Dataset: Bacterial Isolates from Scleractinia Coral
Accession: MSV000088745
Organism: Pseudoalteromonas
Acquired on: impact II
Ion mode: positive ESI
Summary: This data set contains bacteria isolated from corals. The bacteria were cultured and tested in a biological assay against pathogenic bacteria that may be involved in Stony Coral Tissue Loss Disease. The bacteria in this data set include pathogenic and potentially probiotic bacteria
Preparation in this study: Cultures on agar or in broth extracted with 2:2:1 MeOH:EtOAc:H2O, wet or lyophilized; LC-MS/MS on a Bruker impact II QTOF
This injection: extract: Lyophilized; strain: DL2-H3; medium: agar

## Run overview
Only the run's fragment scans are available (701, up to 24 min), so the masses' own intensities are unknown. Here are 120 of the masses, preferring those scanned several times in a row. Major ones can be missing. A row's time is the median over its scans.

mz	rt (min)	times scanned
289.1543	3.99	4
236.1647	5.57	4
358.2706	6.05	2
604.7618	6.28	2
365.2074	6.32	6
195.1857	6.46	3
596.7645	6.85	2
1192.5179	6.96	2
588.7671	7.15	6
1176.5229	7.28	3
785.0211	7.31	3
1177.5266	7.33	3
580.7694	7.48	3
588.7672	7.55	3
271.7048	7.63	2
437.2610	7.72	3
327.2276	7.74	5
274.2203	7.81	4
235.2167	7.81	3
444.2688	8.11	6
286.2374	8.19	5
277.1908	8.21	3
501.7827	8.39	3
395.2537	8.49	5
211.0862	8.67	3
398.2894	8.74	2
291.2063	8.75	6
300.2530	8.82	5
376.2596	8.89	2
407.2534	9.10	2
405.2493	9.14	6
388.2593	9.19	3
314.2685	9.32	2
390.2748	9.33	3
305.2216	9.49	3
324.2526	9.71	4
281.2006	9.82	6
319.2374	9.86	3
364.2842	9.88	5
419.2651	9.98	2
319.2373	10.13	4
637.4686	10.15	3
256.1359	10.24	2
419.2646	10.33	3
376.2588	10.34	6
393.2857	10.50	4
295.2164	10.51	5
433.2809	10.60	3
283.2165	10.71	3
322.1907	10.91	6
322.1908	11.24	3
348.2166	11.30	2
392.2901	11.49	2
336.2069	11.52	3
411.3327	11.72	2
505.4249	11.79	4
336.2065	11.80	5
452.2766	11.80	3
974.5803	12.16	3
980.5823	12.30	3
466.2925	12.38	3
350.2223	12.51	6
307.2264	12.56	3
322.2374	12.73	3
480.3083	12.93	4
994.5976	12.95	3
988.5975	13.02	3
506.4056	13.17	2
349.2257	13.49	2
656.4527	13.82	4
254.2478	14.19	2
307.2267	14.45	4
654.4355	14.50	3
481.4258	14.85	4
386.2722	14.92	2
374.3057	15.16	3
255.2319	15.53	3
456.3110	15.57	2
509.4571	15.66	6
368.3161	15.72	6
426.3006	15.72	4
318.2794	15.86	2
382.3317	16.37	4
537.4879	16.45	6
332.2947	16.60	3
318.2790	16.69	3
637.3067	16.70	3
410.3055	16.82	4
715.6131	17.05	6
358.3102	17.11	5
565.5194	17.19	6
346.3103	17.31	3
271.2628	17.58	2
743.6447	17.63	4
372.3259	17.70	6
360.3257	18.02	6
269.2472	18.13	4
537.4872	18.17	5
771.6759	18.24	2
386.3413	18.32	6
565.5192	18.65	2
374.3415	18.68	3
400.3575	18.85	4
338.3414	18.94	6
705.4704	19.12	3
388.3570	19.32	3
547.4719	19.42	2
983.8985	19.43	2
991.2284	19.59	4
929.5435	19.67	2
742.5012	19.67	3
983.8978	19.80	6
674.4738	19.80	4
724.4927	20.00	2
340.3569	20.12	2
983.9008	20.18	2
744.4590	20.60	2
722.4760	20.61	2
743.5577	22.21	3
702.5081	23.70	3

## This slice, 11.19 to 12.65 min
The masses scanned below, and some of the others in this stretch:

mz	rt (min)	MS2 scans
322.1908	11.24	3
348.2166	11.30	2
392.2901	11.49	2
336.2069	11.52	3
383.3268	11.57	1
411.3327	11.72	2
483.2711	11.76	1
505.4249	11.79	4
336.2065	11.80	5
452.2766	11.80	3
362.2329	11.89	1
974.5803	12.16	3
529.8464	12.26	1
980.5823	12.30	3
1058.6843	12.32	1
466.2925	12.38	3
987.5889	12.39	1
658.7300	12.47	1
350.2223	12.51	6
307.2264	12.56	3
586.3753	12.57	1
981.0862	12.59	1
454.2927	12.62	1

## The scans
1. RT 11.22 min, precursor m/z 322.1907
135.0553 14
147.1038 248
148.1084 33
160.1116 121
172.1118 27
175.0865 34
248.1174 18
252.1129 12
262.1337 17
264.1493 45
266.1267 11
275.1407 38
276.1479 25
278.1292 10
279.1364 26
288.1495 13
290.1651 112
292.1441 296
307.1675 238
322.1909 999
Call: Losses: CH4O (methanol) to 290.1651. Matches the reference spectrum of Cycloprodigiosin. Formula C20H23N3O, ion [M+H]+, structure COC1=CC(c2ccc[nH]2)=NC1=Cc1[nH]c(C)c2c1C(C)CCC2.

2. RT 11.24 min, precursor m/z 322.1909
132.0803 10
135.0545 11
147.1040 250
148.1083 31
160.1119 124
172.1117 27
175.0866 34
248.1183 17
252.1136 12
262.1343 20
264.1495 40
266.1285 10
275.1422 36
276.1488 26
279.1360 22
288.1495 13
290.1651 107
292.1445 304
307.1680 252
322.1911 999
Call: Neutral losses: CH4O (methanol) to 290.1651. C20H23N3O, seen as [M+H]+. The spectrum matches Cycloprodigiosin, COC1=CC(c2ccc[nH]2)=NC1=Cc1[nH]c(C)c2c1C(C)CCC2 (MSI level 2).

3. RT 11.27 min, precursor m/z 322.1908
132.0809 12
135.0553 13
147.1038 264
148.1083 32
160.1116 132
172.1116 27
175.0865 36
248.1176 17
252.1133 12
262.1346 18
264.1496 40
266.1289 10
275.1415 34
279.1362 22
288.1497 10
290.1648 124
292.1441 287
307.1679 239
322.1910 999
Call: The precursor loses CH4O (methanol) to 290.1648. Putatively Cycloprodigiosin (C20H23N3O, [M+H]+): c1c[nH]c(C2=NC(=Cc3[nH]c(C)c4c3C(C)CCC4)C(OC)=C2)c1 Stereochemistry is not determined.

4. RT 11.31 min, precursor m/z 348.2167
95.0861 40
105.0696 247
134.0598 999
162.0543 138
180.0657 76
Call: Fragments: 134.0598 C8H8NO+, 105.0696 C8H9+. Ion formula C20H30NO4+; adduct and structure open. Confidence 1.00. Likely class: Carboxylic acids and derivatives.

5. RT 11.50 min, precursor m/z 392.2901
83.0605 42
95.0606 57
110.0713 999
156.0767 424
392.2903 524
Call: Peaks explained: 156.0767 C6H10N3O2+, 110.0713 C5H8N3+, 95.0606 C5H7N2+, 83.0605 C4H7N2+. C22H38N3O3+; most likely C22H37N3O3 as [M+H]+. No structure assigned. Confidence 1.00. Likely class: Carboxylic acids and derivatives.

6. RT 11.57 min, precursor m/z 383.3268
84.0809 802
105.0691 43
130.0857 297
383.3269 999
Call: C22H43N2O3+; most likely C22H42N2O3 as [M+H]+. No structure assigned. Confidence 0.81. Likely class: Carboxylic acids and derivatives.

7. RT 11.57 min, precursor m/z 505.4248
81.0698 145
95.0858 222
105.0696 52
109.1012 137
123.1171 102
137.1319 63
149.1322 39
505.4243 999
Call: Assigned product ions: 123.1171 C9H15+, 109.1012 C8H13+, 95.0858 C7H11+, 81.0698 C6H9+. Ion formula C32H57O4+; adduct and structure open. Confidence 0.95.

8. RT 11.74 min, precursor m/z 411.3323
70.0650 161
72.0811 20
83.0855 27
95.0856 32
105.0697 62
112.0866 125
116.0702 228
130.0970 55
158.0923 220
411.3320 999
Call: Fragment formulas: 158.0923 C6H12N3O2+, 116.0702 C5H10NO2+. C22H43N4O3+; most likely C22H42N4O3 as [M+H]+. No structure assigned. Confidence 0.96. Likely class: Carboxylic acids and derivatives.

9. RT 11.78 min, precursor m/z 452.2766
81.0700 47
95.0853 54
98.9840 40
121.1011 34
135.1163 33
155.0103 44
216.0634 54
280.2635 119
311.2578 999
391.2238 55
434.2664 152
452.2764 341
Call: Assigned ions: 434.2664 C21H41NO6P+, 311.2578 C19H35O3+. Lipid: LPE 16:1 (C21H42NO7P, [M+H]+). Double-bond position and branching are not determined.

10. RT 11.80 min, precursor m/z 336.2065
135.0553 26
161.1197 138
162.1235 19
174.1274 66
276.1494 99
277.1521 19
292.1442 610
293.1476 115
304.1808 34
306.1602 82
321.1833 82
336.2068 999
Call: Fragments: 306.1602 C19H20N3O+, 292.1442 C18H18N3O+, 276.1494 C18H18N3+, 174.1274 C12H16N+. Tentatively CCc1[nH]c(C=C2N=C(c3ccc[nH]3)C=C2OC)c2c1CCCC2C or a related isomer (C21H25N3O, [M+H]+). Confidence 0.51. Likely class: Pyrroles.
Structure candidates for C21H25N3O [M+H]+, most likely first: CCc1[nH]c(C=C2N=C(c3ccc[nH]3)C=C2OC)c2c1CCCC2C 17%; CCC1CCCc2c(C)[nH]c(C=c3[nH]c(=C4C=CC=N4)cc3OC)c21 (in silico) 12%; something else 71%

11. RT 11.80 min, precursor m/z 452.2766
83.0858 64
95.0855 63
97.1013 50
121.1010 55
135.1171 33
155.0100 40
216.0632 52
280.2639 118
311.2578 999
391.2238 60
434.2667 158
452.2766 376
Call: Fragment formulas: 434.2667 C21H41NO6P+, 391.2238 C19H36O6P+, 311.2578 C19H35O3+, 280.2639 C18H34NO+, 95.0855 C7H11+, 83.0858 C6H11+. lysophosphatidylethanolamine; LPE 16:1; C21H42NO7P; [M+H]+. Double-bond position and branching are not determined.

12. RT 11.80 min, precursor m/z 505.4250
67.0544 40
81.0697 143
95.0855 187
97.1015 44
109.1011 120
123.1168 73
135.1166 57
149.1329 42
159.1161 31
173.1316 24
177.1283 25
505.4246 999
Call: Assigned ions: 109.1011 C8H13+, 95.0855 C7H11+, 81.0697 C6H9+. Ion formula C32H57O4+; adduct and structure open. Confidence 0.95.

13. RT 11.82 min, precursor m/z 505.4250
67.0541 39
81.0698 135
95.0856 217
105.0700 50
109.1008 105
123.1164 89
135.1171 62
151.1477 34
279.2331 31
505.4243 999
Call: Assigned product ions: 135.1171 C10H15+, 123.1164 C9H15+, 109.1008 C8H13+, 105.0700 C8H9+, 95.0856 C7H11+, 81.0698 C6H9+. Ion formula C32H57O4+; adduct and structure open. Confidence 0.95.

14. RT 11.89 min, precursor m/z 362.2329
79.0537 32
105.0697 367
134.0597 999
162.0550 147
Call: Fragment formulas: 162.0550 C9H8NO2+, 134.0597 C8H8NO+, 105.0697 C8H9+. Tentatively CCCCCCCCCCCC(=O)NC(=Cc1ccc(O)cc1)C(=O)O or a related isomer (C21H31NO4, [M+H]+). Confidence 0.70. Likely class: Carboxylic acids and derivatives.

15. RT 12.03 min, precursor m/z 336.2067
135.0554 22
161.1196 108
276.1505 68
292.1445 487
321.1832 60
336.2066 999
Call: Assigned product ions: 292.1445 C18H18N3O+, 135.0554 C7H7N2O+. C21H26N3O+; most likely C21H25N3O as [M+H]+. No structure assigned. Confidence 0.90.

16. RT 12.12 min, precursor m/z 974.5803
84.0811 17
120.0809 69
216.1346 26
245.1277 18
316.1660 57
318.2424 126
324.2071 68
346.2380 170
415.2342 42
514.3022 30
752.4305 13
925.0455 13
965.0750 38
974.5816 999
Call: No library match. Formula: undetermined. Small ions: 120.0809 C8H10N+, 84.0811 C5H10N+.

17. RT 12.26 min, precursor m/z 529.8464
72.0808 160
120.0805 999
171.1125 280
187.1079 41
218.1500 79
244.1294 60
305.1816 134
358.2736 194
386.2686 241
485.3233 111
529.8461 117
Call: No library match. Formula: undetermined. Small ions: 120.0805 C8H10N+, 72.0808 C4H10N+.

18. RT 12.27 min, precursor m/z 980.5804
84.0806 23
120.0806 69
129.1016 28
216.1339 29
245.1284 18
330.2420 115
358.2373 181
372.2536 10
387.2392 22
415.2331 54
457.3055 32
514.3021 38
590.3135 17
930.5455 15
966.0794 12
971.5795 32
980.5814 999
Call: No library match. Formula: undetermined. Small ions: 120.0806 C8H10N+, 84.0806 C5H10N+.

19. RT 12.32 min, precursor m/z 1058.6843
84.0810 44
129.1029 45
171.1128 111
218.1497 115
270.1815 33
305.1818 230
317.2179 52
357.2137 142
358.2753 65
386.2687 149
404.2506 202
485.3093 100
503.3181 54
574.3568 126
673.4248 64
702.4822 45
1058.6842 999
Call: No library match. Formula: undetermined. Small ions: 171.1128 C8H15N2O2+, 84.0810 C5H10N+.

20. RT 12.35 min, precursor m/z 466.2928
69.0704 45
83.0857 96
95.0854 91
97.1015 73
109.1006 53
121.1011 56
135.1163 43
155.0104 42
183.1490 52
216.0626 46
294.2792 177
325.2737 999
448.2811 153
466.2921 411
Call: Fragment formulas: 448.2811 C22H43NO6P+, 325.2737 C20H37O3+, 294.2792 C19H36NO+. lysophosphatidylethanolamine; LPE 17:1; C22H44NO7P; [M+H]+.

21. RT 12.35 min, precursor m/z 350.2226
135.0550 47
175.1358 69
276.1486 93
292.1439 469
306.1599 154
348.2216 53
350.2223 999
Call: C22H28N3O+; most likely C22H27N3O as [M+H]+. No structure assigned. Confidence 0.89.

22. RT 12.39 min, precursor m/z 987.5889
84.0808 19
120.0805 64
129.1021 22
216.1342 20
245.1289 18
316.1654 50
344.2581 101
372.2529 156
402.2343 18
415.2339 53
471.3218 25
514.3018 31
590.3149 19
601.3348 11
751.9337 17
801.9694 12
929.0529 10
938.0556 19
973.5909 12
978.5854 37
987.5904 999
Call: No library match. Formula: undetermined. Small ions: 129.1021 C6H13N2O+, 120.0805 C8H10N+, 84.0808 C5H10N+.

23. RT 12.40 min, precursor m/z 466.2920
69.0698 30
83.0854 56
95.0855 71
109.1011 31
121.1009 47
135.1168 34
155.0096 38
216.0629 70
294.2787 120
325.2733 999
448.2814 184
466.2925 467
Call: Peaks explained: 448.2814 C22H43NO6P+, 325.2733 C20H37O3+, 294.2787 C19H36NO+. LPE 17:1, C22H44NO7P, [M+H]+; lysophosphatidylethanolamine by its class-specific fragments.

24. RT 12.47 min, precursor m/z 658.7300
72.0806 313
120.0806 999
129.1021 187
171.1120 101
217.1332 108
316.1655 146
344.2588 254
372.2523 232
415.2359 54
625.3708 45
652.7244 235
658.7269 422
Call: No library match. Formula: undetermined. Small ions: 129.1021 C6H13N2O+, 120.0806 C8H10N+, 72.0806 C4H10N+.

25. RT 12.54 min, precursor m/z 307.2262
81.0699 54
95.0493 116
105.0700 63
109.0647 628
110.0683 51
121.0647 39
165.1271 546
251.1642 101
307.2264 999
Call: Assigned product ions: 165.1271 C11H17O+, 109.0647 C7H9O+, 95.0493 C6H7O+. Ion formula C19H31O3+; adduct and structure open. Confidence 1.00.

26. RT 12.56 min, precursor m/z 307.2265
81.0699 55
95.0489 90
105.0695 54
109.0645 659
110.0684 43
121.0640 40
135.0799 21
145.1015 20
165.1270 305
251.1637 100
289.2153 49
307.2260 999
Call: Fragment formulas: 251.1637 C15H23O3+, 165.1270 C11H17O+, 109.0645 C7H9O+, 105.0695 C8H9+, 95.0489 C6H7O+, 81.0699 C6H9+. Ion formula C19H31O3+; adduct and structure open. Confidence 1.00.

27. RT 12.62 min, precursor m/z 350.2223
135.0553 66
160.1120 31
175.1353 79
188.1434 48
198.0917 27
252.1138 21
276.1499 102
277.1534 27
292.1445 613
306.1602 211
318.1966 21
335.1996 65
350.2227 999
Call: Assigned product ions: 306.1602 C19H20N3O+, 292.1445 C18H18N3O+, 276.1499 C18H18N3+, 188.1434 C13H18N+, 160.1120 C11H14N+, 135.0553 C7H7N2O+. Tentatively CCc1[nH]c(C=C2N=C(c3ccc[nH]3)C=C2OC)c2c1CCCC2CC or a related isomer (C22H27N3O, [M+H]+). Confidence 0.51. Likely class: Pyrroles.
Structure candidates for C22H27N3O [M+H]+, most likely first: CCc1[nH]c(C=C2N=C(c3ccc[nH]3)C=C2OC)c2c1CCCC2CC 12%; COC1=CC(c2ccc[nH]2)=NC1=Cc1[nH]c(C)c2c1C(C(C)C)CCC2 (in silico) 7%; something else 81%

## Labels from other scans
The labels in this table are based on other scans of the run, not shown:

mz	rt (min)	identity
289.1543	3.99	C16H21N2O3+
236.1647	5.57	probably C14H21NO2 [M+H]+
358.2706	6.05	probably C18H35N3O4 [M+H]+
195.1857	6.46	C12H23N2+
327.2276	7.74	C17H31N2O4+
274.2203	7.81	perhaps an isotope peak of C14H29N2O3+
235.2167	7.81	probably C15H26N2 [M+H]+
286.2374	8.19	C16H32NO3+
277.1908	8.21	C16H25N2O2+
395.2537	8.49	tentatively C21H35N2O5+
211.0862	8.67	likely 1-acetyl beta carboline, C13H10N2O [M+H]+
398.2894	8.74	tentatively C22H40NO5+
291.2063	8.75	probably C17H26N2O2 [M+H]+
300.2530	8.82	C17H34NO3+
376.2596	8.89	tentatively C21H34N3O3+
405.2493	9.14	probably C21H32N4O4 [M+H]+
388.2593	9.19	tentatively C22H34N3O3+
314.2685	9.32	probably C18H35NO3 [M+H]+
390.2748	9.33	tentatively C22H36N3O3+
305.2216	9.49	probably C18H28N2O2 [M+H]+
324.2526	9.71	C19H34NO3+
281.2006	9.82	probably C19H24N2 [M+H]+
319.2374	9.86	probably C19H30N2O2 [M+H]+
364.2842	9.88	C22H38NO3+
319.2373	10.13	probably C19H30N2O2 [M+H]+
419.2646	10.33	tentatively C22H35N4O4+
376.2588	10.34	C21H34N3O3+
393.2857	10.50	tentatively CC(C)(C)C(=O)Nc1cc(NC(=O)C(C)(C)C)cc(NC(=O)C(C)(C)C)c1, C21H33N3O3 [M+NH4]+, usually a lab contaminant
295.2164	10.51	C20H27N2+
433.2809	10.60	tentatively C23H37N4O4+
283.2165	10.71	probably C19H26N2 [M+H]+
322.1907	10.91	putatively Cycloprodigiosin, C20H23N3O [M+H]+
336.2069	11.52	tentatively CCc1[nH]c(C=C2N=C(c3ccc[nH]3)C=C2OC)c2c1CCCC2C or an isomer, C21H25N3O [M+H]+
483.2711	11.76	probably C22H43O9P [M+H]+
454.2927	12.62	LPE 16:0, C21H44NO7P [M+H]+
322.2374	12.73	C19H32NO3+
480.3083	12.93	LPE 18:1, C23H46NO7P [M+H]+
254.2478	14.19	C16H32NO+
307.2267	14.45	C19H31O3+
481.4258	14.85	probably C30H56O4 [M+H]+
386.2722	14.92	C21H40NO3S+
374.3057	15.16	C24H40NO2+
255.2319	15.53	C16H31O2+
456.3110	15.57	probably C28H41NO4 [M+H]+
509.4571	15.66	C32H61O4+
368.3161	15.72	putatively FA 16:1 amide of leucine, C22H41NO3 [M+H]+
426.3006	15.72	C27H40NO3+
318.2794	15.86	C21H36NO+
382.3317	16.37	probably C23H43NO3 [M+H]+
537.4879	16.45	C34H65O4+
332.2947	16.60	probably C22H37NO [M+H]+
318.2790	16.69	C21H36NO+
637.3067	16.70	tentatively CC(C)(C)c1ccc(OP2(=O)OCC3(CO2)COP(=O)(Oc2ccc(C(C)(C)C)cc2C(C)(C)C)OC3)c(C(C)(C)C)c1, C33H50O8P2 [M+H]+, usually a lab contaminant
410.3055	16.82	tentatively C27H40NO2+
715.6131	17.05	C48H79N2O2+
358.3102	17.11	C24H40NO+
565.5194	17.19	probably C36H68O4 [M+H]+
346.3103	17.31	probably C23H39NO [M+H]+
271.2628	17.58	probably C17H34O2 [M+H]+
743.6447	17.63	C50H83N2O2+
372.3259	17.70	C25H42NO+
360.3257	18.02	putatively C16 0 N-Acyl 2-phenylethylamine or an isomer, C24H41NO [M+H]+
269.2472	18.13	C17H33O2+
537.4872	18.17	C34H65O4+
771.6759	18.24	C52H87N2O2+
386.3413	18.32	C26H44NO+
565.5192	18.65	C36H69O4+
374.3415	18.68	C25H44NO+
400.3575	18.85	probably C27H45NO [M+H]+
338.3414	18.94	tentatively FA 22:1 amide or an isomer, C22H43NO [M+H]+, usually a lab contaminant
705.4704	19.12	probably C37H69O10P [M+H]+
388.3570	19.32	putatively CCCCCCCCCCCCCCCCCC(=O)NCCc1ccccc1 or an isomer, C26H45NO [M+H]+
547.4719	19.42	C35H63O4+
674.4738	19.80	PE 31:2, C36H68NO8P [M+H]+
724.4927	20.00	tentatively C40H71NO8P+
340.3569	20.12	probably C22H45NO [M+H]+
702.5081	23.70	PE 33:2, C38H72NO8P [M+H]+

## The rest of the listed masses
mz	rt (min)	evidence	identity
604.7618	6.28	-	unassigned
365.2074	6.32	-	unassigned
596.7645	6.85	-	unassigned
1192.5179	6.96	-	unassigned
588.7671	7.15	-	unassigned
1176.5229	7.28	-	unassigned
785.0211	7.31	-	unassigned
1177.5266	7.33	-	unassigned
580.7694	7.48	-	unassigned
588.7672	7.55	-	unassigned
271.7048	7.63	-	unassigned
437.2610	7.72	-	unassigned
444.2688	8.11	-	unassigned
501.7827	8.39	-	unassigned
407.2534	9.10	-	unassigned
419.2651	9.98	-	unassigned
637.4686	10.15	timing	probably [2M+H]+ of the molecule that gives 319.2373 (C19H30N2O2)
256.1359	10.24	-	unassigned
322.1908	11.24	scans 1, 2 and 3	putatively Cycloprodigiosin, C20H23N3O [M+H]+
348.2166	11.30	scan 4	C20H30NO4+
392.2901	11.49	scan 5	probably C22H37N3O3 [M+H]+
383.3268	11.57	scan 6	probably C22H42N2O3 [M+H]+
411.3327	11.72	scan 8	probably C22H42N4O3 [M+H]+
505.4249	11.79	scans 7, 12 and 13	C32H57O4+
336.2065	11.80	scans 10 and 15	tentatively CCc1[nH]c(C=C2N=C(c3ccc[nH]3)C=C2OC)c2c1CCCC2C or an isomer, C21H25N3O [M+H]+
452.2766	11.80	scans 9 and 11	LPE 16:1, C21H42NO7P [M+H]+
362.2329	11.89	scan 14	tentatively CCCCCCCCCCCC(=O)NC(=Cc1ccc(O)cc1)C(=O)O or an isomer, C21H31NO4 [M+H]+
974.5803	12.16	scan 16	unassigned
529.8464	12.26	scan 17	unassigned
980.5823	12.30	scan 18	unassigned
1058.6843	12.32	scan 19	unassigned
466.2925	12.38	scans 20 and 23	LPE 17:1, C22H44NO7P [M+H]+
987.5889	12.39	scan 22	unassigned
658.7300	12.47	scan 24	unassigned
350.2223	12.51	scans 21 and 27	tentatively CCc1[nH]c(C=C2N=C(c3ccc[nH]3)C=C2OC)c2c1CCCC2CC or an isomer, C22H27N3O [M+H]+
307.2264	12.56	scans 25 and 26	C19H31O3+
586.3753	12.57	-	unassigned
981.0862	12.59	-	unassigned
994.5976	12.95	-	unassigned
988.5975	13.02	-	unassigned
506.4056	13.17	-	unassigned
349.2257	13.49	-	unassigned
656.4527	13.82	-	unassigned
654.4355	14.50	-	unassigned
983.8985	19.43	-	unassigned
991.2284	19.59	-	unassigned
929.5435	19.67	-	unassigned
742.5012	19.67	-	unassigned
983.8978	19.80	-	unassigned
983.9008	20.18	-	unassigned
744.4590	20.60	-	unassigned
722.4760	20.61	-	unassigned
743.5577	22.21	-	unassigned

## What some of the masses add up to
- At 10.13 min, 2 masses probably come from one molecule, C19H30N2O2: 319.2373 [M+H]+ and 637.4686 [2M+H]+.